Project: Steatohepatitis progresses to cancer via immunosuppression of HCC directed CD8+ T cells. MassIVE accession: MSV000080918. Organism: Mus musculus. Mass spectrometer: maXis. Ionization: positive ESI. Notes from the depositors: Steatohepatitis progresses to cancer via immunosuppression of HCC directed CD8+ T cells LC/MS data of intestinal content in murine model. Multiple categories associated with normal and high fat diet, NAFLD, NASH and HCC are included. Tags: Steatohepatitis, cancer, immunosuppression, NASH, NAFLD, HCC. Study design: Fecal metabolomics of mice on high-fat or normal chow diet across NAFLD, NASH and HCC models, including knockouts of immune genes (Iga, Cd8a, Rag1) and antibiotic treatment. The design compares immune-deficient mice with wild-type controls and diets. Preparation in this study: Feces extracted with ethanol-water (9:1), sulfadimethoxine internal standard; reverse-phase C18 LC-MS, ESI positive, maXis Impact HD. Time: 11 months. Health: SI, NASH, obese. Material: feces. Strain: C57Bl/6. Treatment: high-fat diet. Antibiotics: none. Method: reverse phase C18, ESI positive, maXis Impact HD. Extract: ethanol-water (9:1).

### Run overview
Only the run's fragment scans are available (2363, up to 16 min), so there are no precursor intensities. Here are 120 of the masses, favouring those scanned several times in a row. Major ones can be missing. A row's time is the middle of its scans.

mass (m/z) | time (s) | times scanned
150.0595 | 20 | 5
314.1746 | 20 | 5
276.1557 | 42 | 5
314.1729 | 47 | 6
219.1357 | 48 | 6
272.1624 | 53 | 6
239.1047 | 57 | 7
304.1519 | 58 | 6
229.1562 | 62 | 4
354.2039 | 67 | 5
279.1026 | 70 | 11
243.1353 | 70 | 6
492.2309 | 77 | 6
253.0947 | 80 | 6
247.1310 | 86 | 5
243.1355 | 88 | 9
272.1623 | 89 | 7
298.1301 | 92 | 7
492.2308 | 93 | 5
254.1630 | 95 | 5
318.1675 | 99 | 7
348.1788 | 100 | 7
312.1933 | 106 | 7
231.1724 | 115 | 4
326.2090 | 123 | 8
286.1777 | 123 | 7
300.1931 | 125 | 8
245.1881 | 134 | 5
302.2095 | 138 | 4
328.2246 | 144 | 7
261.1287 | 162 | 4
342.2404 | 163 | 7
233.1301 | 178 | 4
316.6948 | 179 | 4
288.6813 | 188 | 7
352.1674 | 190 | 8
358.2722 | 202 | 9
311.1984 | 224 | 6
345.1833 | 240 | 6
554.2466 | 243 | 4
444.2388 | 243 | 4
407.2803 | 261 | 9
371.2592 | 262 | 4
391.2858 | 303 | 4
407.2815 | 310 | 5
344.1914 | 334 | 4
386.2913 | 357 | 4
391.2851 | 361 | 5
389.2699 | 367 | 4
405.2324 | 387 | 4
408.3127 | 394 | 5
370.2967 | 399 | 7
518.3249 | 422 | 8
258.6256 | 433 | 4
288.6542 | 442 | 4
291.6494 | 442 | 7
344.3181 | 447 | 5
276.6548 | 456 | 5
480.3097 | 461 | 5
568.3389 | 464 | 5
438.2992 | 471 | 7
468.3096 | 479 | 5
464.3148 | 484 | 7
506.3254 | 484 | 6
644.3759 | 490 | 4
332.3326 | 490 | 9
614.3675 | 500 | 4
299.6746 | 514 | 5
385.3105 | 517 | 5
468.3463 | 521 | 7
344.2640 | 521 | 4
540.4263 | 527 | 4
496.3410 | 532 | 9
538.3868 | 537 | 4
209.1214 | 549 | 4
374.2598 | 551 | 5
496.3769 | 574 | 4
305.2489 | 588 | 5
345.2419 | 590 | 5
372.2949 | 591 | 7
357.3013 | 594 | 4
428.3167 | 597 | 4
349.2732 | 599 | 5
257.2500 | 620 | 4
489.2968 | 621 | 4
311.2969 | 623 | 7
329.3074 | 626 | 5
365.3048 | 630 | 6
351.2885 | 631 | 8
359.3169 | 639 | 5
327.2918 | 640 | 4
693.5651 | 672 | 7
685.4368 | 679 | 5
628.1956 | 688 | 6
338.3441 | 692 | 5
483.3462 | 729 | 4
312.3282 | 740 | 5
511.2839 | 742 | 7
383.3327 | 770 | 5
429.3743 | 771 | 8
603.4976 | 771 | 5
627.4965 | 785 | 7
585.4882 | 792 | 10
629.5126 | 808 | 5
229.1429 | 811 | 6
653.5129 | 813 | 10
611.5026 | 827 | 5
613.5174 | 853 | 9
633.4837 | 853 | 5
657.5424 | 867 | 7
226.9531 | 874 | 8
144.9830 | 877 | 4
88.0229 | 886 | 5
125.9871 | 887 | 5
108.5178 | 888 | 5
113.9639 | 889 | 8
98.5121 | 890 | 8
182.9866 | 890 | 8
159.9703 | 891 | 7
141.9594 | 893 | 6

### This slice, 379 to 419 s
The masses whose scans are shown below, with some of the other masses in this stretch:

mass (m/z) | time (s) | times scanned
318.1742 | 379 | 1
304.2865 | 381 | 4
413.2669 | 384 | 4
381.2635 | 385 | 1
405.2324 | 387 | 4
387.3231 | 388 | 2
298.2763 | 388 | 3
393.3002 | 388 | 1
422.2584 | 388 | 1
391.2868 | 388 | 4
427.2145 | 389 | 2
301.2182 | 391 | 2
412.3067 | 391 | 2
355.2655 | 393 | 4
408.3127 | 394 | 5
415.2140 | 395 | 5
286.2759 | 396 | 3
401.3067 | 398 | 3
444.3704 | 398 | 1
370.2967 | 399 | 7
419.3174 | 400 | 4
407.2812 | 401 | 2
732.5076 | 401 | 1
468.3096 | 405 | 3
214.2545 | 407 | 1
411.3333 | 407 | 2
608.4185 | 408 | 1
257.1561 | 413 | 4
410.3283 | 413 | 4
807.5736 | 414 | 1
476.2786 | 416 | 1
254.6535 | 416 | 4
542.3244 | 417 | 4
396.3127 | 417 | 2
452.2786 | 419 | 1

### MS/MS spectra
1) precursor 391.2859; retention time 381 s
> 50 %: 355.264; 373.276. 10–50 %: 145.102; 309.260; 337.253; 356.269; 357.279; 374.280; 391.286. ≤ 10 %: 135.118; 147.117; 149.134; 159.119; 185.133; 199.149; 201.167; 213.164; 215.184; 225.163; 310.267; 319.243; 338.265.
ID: Formula C24H38O4, ion [M+H]+. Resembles 12-Ketolithocholic acid (CC(CCC(=O)O)C1CCC2C3CCC4CC(O)CCC4(C)C3CC(=O)C12C) but not peak for peak; possibly an isomer.
Annotated peaks:
- 145.102: C11H13+
- 149.134: C11H17+
- 199.149: C15H19+
- 201.167: C15H21+
- 213.164: C16H21+
- 309.260: C23H33+
- 319.243: C24H31+
- 337.253: C24H33O+ (loss of 3 H2O)
- 355.264: C24H35O2+ (loss of 2 H2O)
- 373.276: C24H37O3+ (loss of H2O)
- 391.286: C24H39O4+ precursor

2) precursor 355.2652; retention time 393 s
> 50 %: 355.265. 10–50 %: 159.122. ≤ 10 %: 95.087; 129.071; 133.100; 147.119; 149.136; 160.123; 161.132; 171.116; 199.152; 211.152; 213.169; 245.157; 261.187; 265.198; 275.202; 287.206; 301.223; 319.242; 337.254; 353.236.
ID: This mass peaks at the same time as that of scan 1, and together they fit one molecule, C24H38O4, as [M+H]+ there and [M+H-2H2O]+ here. That would make the ion C24H35O2+.
Annotated peaks:
- 95.087: C7H11+
- 129.071: C10H9+
- 133.100: C10H13+
- 147.119: C11H15+
- 161.132: C12H17+
- 171.116: C13H15+
- 245.157: C16H21O2+
- 261.187: C17H25O2+ (loss of C7H10)
- 265.198: C20H25+ (loss of C4H10O2)
- 275.202: C18H27O2+ (loss of C6H8)
- 319.242: C24H31+ (loss of 2 H2O)
- 337.254: C24H33O+ (loss of H2O)
- 355.265: C24H35O2+ precursor

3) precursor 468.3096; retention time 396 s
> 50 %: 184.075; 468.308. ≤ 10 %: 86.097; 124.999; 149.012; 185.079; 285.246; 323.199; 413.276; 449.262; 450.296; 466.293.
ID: Ion formula C22H47NO7P+; adduct and structure open. (p = 1.00).
Annotated peaks:
- 86.097: C5H12N+
- 124.999: C2H6O4P+
- 468.308: C22H47NO7P+ precursor

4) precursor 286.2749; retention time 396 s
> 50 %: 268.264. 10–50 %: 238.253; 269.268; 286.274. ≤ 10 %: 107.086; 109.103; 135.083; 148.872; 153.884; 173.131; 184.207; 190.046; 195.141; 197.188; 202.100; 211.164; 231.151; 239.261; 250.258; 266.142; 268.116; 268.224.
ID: Likely formula C17H35NO2 ([M+H]+, ion C17H36NO2+). A better scan would help confirm this. (p = 0.86).
Annotated peaks:
- 184.207: C12H26N+
- 238.253: C16H32N+ (loss of CH4O2)
- 268.264: C17H34NO+ (loss of H2O)
- 286.274: C17H36NO2+ precursor

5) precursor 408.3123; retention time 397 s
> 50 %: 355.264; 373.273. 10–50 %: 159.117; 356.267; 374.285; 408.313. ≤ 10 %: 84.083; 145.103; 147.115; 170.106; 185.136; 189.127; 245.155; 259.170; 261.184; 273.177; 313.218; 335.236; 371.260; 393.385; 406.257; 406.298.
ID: Ion formula C24H42NO4+; adduct and structure open. (p = 0.91).
Annotated peaks:
- 84.083: C5H10N+
- 145.103: C11H13+
- 159.117: C12H15+
- 189.127: C13H17O+
- 261.184: C17H25O2+
- 313.218: C21H29O2+
- 355.264: C24H35O2+ (loss of 2 H2O + NH3)
- 373.273: C24H37O3+ (loss of H2O + NH3)
- 408.313: C24H42NO4+ precursor

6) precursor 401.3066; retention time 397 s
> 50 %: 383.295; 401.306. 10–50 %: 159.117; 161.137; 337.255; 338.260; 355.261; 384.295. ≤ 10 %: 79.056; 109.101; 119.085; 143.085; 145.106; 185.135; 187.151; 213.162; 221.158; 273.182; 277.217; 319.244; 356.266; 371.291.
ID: [M+H-2H2O]+ of C26H44O5; a weak lead is CCOC(=O)CCC(C)C1CCC2C3C(O)C(O)C4CC(O)CCC4(C)C3CCC12C or something close to it. (p = 0.51). Likely class: Steroids and steroid derivatives.
Annotated peaks:
- 79.056: C6H7+
- 109.101: C8H13+
- 119.085: C9H11+
- 143.085: C11H11+
- 159.117: C12H15+
- 185.135: C14H17+
- 277.217: C18H29O2+
- 319.244: C24H31+
- 337.255: C24H33O+
- 355.261: C24H35O2+ (loss of C2H6O)
- 383.295: C26H39O2+ (loss of H2O)
Chance of each structure for C26H44O5 [M+H-2H2O]+:
- 0.40 CCOC(=O)CCC(C)C1CCC2C3C(O)C(O)C4CC(O)CCC4(C)C3CCC12C
- 0.60 other

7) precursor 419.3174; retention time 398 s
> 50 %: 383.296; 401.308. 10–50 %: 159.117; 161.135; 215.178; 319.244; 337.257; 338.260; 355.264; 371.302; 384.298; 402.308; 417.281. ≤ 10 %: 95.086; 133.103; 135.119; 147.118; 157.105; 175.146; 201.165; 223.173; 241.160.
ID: Appears at about the same time as scan 6, and the two masses fit one molecule, C26H44O5, as [M+H-2H2O]+ there and [M+H-H2O]+ here. So this ion is probably C26H43O4+.
Annotated peaks:
- 95.086: C7H11+
- 133.103: C10H13+
- 135.119: C10H15+
- 147.118: C11H15+
- 159.117: C12H15+
- 201.165: C15H21+
- 215.178: C16H23+
- 319.244: C24H31+
- 337.257: C24H33O+
- 355.264: C24H35O2+
- 383.296: C26H39O2+ (loss of 2 H2O)
- 401.308: C26H41O3+ (loss of H2O)

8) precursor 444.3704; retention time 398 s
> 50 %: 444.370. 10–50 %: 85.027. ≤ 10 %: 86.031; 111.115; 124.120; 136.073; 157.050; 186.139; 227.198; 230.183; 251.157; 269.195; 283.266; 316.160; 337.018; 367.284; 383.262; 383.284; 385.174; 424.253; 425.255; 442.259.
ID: Best ion formula, uncertain: C25H50NO5+. A better scan would help confirm this.

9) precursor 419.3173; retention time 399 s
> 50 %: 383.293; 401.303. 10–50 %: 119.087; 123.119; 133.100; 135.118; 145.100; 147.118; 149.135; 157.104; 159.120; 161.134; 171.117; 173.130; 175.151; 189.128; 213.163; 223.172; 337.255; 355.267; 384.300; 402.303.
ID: Comes out with scan 6, and the two masses fit one molecule, C26H44O5, as [M+H-2H2O]+ there and [M+H-H2O]+ here. The ion is then C26H43O4+.
Annotated peaks:
- 119.087: C9H11+
- 123.119: C9H15+
- 135.118: C10H15+
- 145.100: C11H13+
- 147.118: C11H15+
- 149.135: C11H17+
- 161.134: C12H17+
- 171.117: C13H15+
- 175.151: C13H19+
- 189.128: C13H17O+
- 213.163: C16H21+
- 223.172: C14H23O2+
- 337.255: C24H33O+
- 355.267: C24H35O2+
- 383.293: C26H39O2+ (loss of 2 H2O)
- 401.303: C26H41O3+ (loss of H2O)

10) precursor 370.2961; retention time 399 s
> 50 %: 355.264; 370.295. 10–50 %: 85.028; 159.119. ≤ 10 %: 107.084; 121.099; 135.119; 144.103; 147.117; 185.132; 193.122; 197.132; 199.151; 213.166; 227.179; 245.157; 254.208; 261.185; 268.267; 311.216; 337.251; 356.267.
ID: Ion formula C21H40NO4+; adduct and structure open. A better scan would help confirm this.

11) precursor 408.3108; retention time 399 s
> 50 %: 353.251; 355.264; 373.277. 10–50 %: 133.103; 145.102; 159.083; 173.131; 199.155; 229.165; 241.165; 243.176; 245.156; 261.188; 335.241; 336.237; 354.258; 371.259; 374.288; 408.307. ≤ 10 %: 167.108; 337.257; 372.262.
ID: Best ion formula, uncertain: C24H42NO4+. (p = 0.84).
Annotated peaks:
- 133.103: C10H13+
- 145.102: C11H13+
- 167.108: C10H15O2+
- 173.131: C13H17+
- 261.188: C17H25O2+
- 337.257: C24H33O+
- 355.264: C24H35O2+ (loss of 2 H2O + NH3)
- 373.277: C24H37O3+ (loss of H2O + NH3)
- 408.307: C24H42NO4+ precursor
Chance of each structure for C24H38O4 [M+NH4]+:
- 0.26 3a,7k-chenodeoxy-cholic-acid, CC(CCC(=O)O)C1CCC2C3C(=O)CC4CC(O)CCC4(C)C3CCC12C
- 0.11 7alpha-hydroxy-3-oxo-5beta-cholan-24-oate, CC(CCC(=O)O)C1CCC2C3C(O)CC4CC(=O)CCC4(C)C3CCC12C
- 0.63 other

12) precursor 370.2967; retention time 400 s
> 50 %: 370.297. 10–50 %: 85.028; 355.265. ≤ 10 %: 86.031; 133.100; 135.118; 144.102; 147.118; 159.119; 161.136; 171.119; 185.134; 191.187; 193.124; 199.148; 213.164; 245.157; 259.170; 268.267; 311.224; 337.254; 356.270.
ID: Level 3: CAR 14:1 | C21H39NO4 | [M+H]+.
Annotated peaks:
- 85.028: C4H5O2+
- 135.118: C10H15+
- 147.118: C11H15+
- 159.119: C12H15+
- 171.119: C13H15+
- 185.134: C14H17+
- 193.124: C12H17O2+
- 199.148: C15H19+
- 311.224: C18H31O4+ (loss of C3H9N)
- 370.297: C21H40NO4+ precursor

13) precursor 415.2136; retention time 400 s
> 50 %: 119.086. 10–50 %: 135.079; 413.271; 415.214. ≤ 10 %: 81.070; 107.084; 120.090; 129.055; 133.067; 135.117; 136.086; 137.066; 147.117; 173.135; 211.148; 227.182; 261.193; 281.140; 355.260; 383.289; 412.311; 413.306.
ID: Likely formula C24H30O6 ([M+H]+, ion C24H31O6+). (p = 0.75).
Annotated peaks:
- 81.070: C6H9+
- 119.086: C9H11+
- 129.055: C6H9O3+
- 133.067: C9H9O+
- 135.079: C9H11O+
- 135.117: C10H15+
- 147.117: C11H15+
- 173.135: C13H17+
- 281.140: C15H21O5+
- 415.214: C24H31O6+ precursor

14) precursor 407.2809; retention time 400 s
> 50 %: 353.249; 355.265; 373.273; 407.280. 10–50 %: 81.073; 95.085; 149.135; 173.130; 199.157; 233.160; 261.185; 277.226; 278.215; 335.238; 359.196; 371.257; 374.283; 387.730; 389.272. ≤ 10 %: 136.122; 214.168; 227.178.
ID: Best ion formula, uncertain: C24H39O5+.

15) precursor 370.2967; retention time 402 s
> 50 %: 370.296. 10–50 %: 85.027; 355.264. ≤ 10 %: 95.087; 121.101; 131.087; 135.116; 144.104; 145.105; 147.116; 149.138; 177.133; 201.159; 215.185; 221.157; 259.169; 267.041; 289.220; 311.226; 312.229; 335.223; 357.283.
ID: Lipid: CAR 14:1 (C21H39NO4, [M+H]+). Double-bond position and branching are not determined.
Annotated peaks:
- 85.027: C4H5O2+
- 95.087: C7H11+
- 121.101: C9H13+
- 131.087: C10H11+
- 135.116: C10H15+
- 144.104: C7H14NO2+
- 147.116: C11H15+
- 289.220: C19H29O2+
- 311.226: C18H31O4+ (loss of C3H9N)
- 370.296: C21H40NO4+ precursor

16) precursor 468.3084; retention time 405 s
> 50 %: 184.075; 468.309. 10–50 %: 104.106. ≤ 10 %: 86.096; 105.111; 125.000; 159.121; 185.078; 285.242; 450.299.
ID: lysophosphatidylcholine; LPC 14:0; C22H46NO7P; [M+H]+. The spectrum gives chain length, not branching or attachment site.
Annotated peaks:
- 86.096: C5H12N+
- 104.106: C5H14NO+
- 125.000: C2H6O4P+
- 285.242: C17H33O3+
- 450.299: C22H45NO6P+ (loss of H2O)
- 468.309: C22H47NO7P+ precursor

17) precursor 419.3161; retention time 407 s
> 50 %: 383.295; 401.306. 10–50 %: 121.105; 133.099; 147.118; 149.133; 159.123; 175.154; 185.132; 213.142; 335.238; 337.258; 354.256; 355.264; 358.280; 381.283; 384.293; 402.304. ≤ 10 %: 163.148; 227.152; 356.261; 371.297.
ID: Comes out with scan 6, and together they fit one molecule, C26H44O5, as [M+H-2H2O]+ there and [M+H-H2O]+ here. The ion is then C26H43O4+.
Annotated peaks:
- 147.118: C11H15+
- 149.133: C11H17+
- 163.148: C12H19+
- 185.132: C14H17+
- 335.238: C24H31O+
- 337.258: C24H33O+
- 355.264: C24H35O2+
- 371.297: C25H39O2+ (loss of CH4O2)
- 383.295: C26H39O2+ (loss of 2 H2O)
- 401.306: C26H41O3+ (loss of H2O)

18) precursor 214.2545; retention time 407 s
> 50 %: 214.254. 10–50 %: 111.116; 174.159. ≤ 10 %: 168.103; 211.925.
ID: Best ion formula, uncertain: C14H32N+.

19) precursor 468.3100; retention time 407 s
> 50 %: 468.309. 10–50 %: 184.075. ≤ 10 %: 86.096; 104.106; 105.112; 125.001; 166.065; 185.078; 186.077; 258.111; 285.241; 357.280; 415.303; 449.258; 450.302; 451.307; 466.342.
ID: Level 3: LPC 14:0 | C22H46NO7P | [M+H]+.
Annotated peaks:
- 86.096: C5H12N+
- 104.106: C5H14NO+
- 125.001: C2H6O4P+
- 285.241: C17H33O3+
- 450.302: C22H45NO6P+ (loss of H2O)
- 468.309: C22H47NO7P+ precursor

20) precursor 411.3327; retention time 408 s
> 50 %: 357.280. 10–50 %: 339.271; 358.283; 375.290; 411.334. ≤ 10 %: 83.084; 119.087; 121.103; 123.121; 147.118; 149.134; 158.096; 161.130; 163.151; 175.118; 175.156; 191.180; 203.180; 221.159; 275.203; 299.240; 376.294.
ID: [M+NH4]+ of C24H40O4; a weak lead is ChenoDeoxyCholic acid, CC(CCC(=O)O)C1CCC2C3C(O)CC4CC(O)CCC4(C)C3CCC12C or something close to it. The selected precursor is its M+1 isotope peak. (p = 0.57)

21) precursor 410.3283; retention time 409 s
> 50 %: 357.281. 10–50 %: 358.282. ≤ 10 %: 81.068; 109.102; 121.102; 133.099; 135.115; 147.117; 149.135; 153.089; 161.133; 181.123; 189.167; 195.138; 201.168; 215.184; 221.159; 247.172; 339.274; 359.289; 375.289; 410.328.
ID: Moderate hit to Deoxycholic acid, CC(CCC(=O)O)C1CCC2C3CCC4CC(O)CCC4(C)C3CC(O)C12C; C24H40O4 as [M+NH4]+. The formula is firmer than the structure. Alternative with the same formula: ChenoDeoxyCholic acid (CC(CCC(=O)O)C1CCC2C3C(O)CC4CC(O)CCC4(C)C3CCC12C).
Annotated peaks:
- 81.068: C6H9+
- 109.102: C8H13+
- 121.102: C9H13+
- 135.115: C10H15+
- 147.117: C11H15+
- 161.133: C12H17+
- 181.123: C11H17O2+
- 189.167: C14H21+
- 195.138: C12H19O2+
- 357.281: C24H37O2+ (loss of 2 H2O + NH3)
- 375.289: C24H39O3+ (loss of H2O + NH3)
- 410.328: C24H44NO4+ precursor

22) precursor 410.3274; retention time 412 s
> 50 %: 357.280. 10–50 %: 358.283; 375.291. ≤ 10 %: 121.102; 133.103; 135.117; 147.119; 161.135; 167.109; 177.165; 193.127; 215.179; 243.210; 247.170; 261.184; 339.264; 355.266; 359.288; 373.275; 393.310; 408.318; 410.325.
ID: [M+NH4]+ of C24H40O4: ChenoDeoxyCholic acid, CC(CCC(=O)O)C1CCC2C3C(O)CC4CC(O)CCC4(C)C3CCC12C, or an isomer much like it. (p = 0.91).
Annotated peaks:
- 135.117: C10H15+
- 147.119: C11H15+
- 215.179: C16H23+
- 357.280: C24H37O2+ (loss of 2 H2O + NH3)
- 375.291: C24H39O3+ (loss of H2O + NH3)

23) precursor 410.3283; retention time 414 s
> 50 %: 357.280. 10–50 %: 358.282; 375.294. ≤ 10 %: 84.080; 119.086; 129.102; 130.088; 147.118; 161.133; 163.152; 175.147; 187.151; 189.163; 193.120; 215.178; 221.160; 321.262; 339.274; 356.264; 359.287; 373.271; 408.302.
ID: Ion formula C24H44NO4+; adduct and structure open. (p = 1.00). Likely class: Steroids and steroid derivatives.
Annotated peaks:
- 147.118: C11H15+
- 175.147: C13H19+
- 357.280: C24H37O2+ (loss of 2 H2O + NH3)
- 375.294: C24H39O3+ (loss of H2O + NH3)

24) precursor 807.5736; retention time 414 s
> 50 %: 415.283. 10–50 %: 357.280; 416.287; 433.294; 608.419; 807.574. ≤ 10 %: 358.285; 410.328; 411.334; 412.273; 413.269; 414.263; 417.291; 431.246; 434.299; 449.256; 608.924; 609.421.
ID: Comes out with scan 22, and together they fit one molecule, C24H40O4, as [M+NH4]+ there and [2M+Na]+ here. The ion is then C48H80NaO8+.

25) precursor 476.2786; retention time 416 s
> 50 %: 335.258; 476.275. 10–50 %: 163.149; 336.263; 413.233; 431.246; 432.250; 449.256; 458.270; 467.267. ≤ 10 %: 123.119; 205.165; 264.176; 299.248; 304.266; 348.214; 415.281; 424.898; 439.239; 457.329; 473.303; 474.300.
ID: Lipid: LPE 18:3 (C23H42NO7P, [M+H]+).
Annotated peaks:
- 123.119: C9H15+
- 163.149: C12H19+
- 264.176: C12H27NO3P+
- 304.266: C20H34NO+
- 335.258: C21H35O3+
- 432.250: C21H39NO6P+ (loss of C2H4O)
- 458.270: C23H41NO6P+ (loss of H2O)
- 476.275: C23H43NO7P+ precursor

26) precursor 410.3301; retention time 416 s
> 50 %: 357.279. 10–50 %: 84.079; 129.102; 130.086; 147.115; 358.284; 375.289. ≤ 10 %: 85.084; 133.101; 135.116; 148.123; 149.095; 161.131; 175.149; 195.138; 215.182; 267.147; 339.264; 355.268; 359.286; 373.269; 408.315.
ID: Ion formula C24H44NO4+; adduct and structure open. (p = 0.97). Likely class: Steroids and steroid derivatives.
Annotated peaks:
- 135.116: C10H15+
- 175.149: C13H19+
- 215.182: C16H23+
- 357.279: C24H37O2+ (loss of 2 H2O + NH3)
- 375.289: C24H39O3+ (loss of H2O + NH3)
Chance of each structure for C24H40O4 [M+NH4]+:
- 0.11 ChenoDeoxyCholic acid, CC(CCC(=O)O)C1CCC2C3C(O)CC4CC(O)CCC4(C)C3CCC12C
- 0.06 Hyodeoxycholic acid, CC(CCC(=O)O)C1CCC2C3CC(O)C4CC(O)CCC4(C)C3CCC12C
- 0.04 Deoxycholic acid, CC(CCC(=O)O)C1CCC2C3CCC4CC(O)CCC4(C)C3CC(O)C12C
- 0.03 CC(CC(=O)O)C1CCC2C3CC(O)CC4CC(O)CCC4(C)C3CCC12C
- 0.76 other

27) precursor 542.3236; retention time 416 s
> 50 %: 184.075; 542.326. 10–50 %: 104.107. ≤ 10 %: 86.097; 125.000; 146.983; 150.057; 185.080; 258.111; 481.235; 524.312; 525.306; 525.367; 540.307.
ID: Probably LPC 20:5, C28H48NO7P, as [M+H]+. (p = 0.80).
Annotated peaks:
- 86.097: C5H12N+
- 104.107: C5H14NO+
- 125.000: C2H6O4P+
- 524.312: C28H47NO6P+ (loss of H2O)
- 542.326: C28H49NO7P+ precursor

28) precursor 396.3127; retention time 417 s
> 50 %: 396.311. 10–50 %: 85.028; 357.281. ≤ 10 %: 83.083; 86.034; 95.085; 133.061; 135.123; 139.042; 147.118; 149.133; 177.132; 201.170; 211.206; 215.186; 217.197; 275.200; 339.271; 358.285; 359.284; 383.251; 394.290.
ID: Best ion formula, uncertain: C23H42NO4+.

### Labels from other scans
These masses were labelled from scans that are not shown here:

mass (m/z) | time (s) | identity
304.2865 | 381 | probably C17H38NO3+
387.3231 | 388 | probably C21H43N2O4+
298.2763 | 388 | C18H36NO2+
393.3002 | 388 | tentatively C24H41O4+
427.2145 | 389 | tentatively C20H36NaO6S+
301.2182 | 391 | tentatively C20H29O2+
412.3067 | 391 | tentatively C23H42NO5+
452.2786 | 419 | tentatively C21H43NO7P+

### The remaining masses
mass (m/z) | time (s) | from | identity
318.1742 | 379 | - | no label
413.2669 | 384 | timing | probably [M+Na]+ of the molecule that gives 391.2868 (tentatively 12-Ketolithocholic acid or an isomer)
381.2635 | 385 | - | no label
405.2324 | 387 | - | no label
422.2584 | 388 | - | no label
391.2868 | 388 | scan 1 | tentatively 12-Ketolithocholic acid or an isomer, C24H38O4 [M+H]+
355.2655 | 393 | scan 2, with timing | probably [M+H-2H2O]+ of the molecule that gives 391.2868 (tentatively 12-Ketolithocholic acid or an isomer)
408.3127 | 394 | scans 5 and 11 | C24H42NO4+
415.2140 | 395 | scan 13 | probably C24H30O6 [M+H]+
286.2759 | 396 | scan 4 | probably C17H35NO2 [M+H]+
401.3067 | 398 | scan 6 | tentatively CCOC(=O)CCC(C)C1CCC2C3C(O)C(O)C4CC(O)CCC4(C)C3CCC12C or an isomer, C26H44O5 [M+H-2H2O]+
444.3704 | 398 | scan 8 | tentatively C25H50NO5+
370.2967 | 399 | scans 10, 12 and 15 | CAR 14:1, C21H39NO4 [M+H]+
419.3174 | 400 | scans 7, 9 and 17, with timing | probably [M+H-H2O]+ of the molecule that gives 401.3067 (C26H44O5)
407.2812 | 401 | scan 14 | tentatively C24H39O5+
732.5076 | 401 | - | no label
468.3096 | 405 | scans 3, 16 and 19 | LPC 14:0, C22H46NO7P [M+H]+
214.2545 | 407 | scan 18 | tentatively C14H32N+
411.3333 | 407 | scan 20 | perhaps an isotope peak of C24H44NO4+
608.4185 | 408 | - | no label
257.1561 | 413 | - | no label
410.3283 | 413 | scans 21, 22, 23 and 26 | ChenoDeoxyCholic acid or an isomer, C24H40O4 [M+NH4]+
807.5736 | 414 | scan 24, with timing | probably [2M+Na]+ of the molecule that gives 410.3283 (ChenoDeoxyCholic acid or an isomer)
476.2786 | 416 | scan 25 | LPE 18:3, C23H42NO7P [M+H]+
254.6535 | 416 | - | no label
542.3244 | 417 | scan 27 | likely LPC 20:5, C28H48NO7P [M+H]+
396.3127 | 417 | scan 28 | tentatively C23H42NO4+

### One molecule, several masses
- At 388 s, 3 masses probably come from one molecule, tentatively 12-Ketolithocholic acid or an isomer (C24H38O4): 391.2868 [M+H]+, 413.2669 [M+Na]+ and 355.2655 [M+H-2H2O]+.
- At 398 s, 2 masses probably come from one molecule, tentatively CCOC(=O)CCC(C)C1CCC2C3C(O)C(O)C4CC(O)CCC4(C)C3CCC12C or an isomer (C26H44O5): 401.3067 [M+H-2H2O]+ and 419.3174 [M+H-H2O]+.
- At 413 s, 2 masses probably come from one molecule, ChenoDeoxyCholic acid or an isomer (C24H40O4): 410.3283 [M+NH4]+ and 807.5736 [2M+Na]+.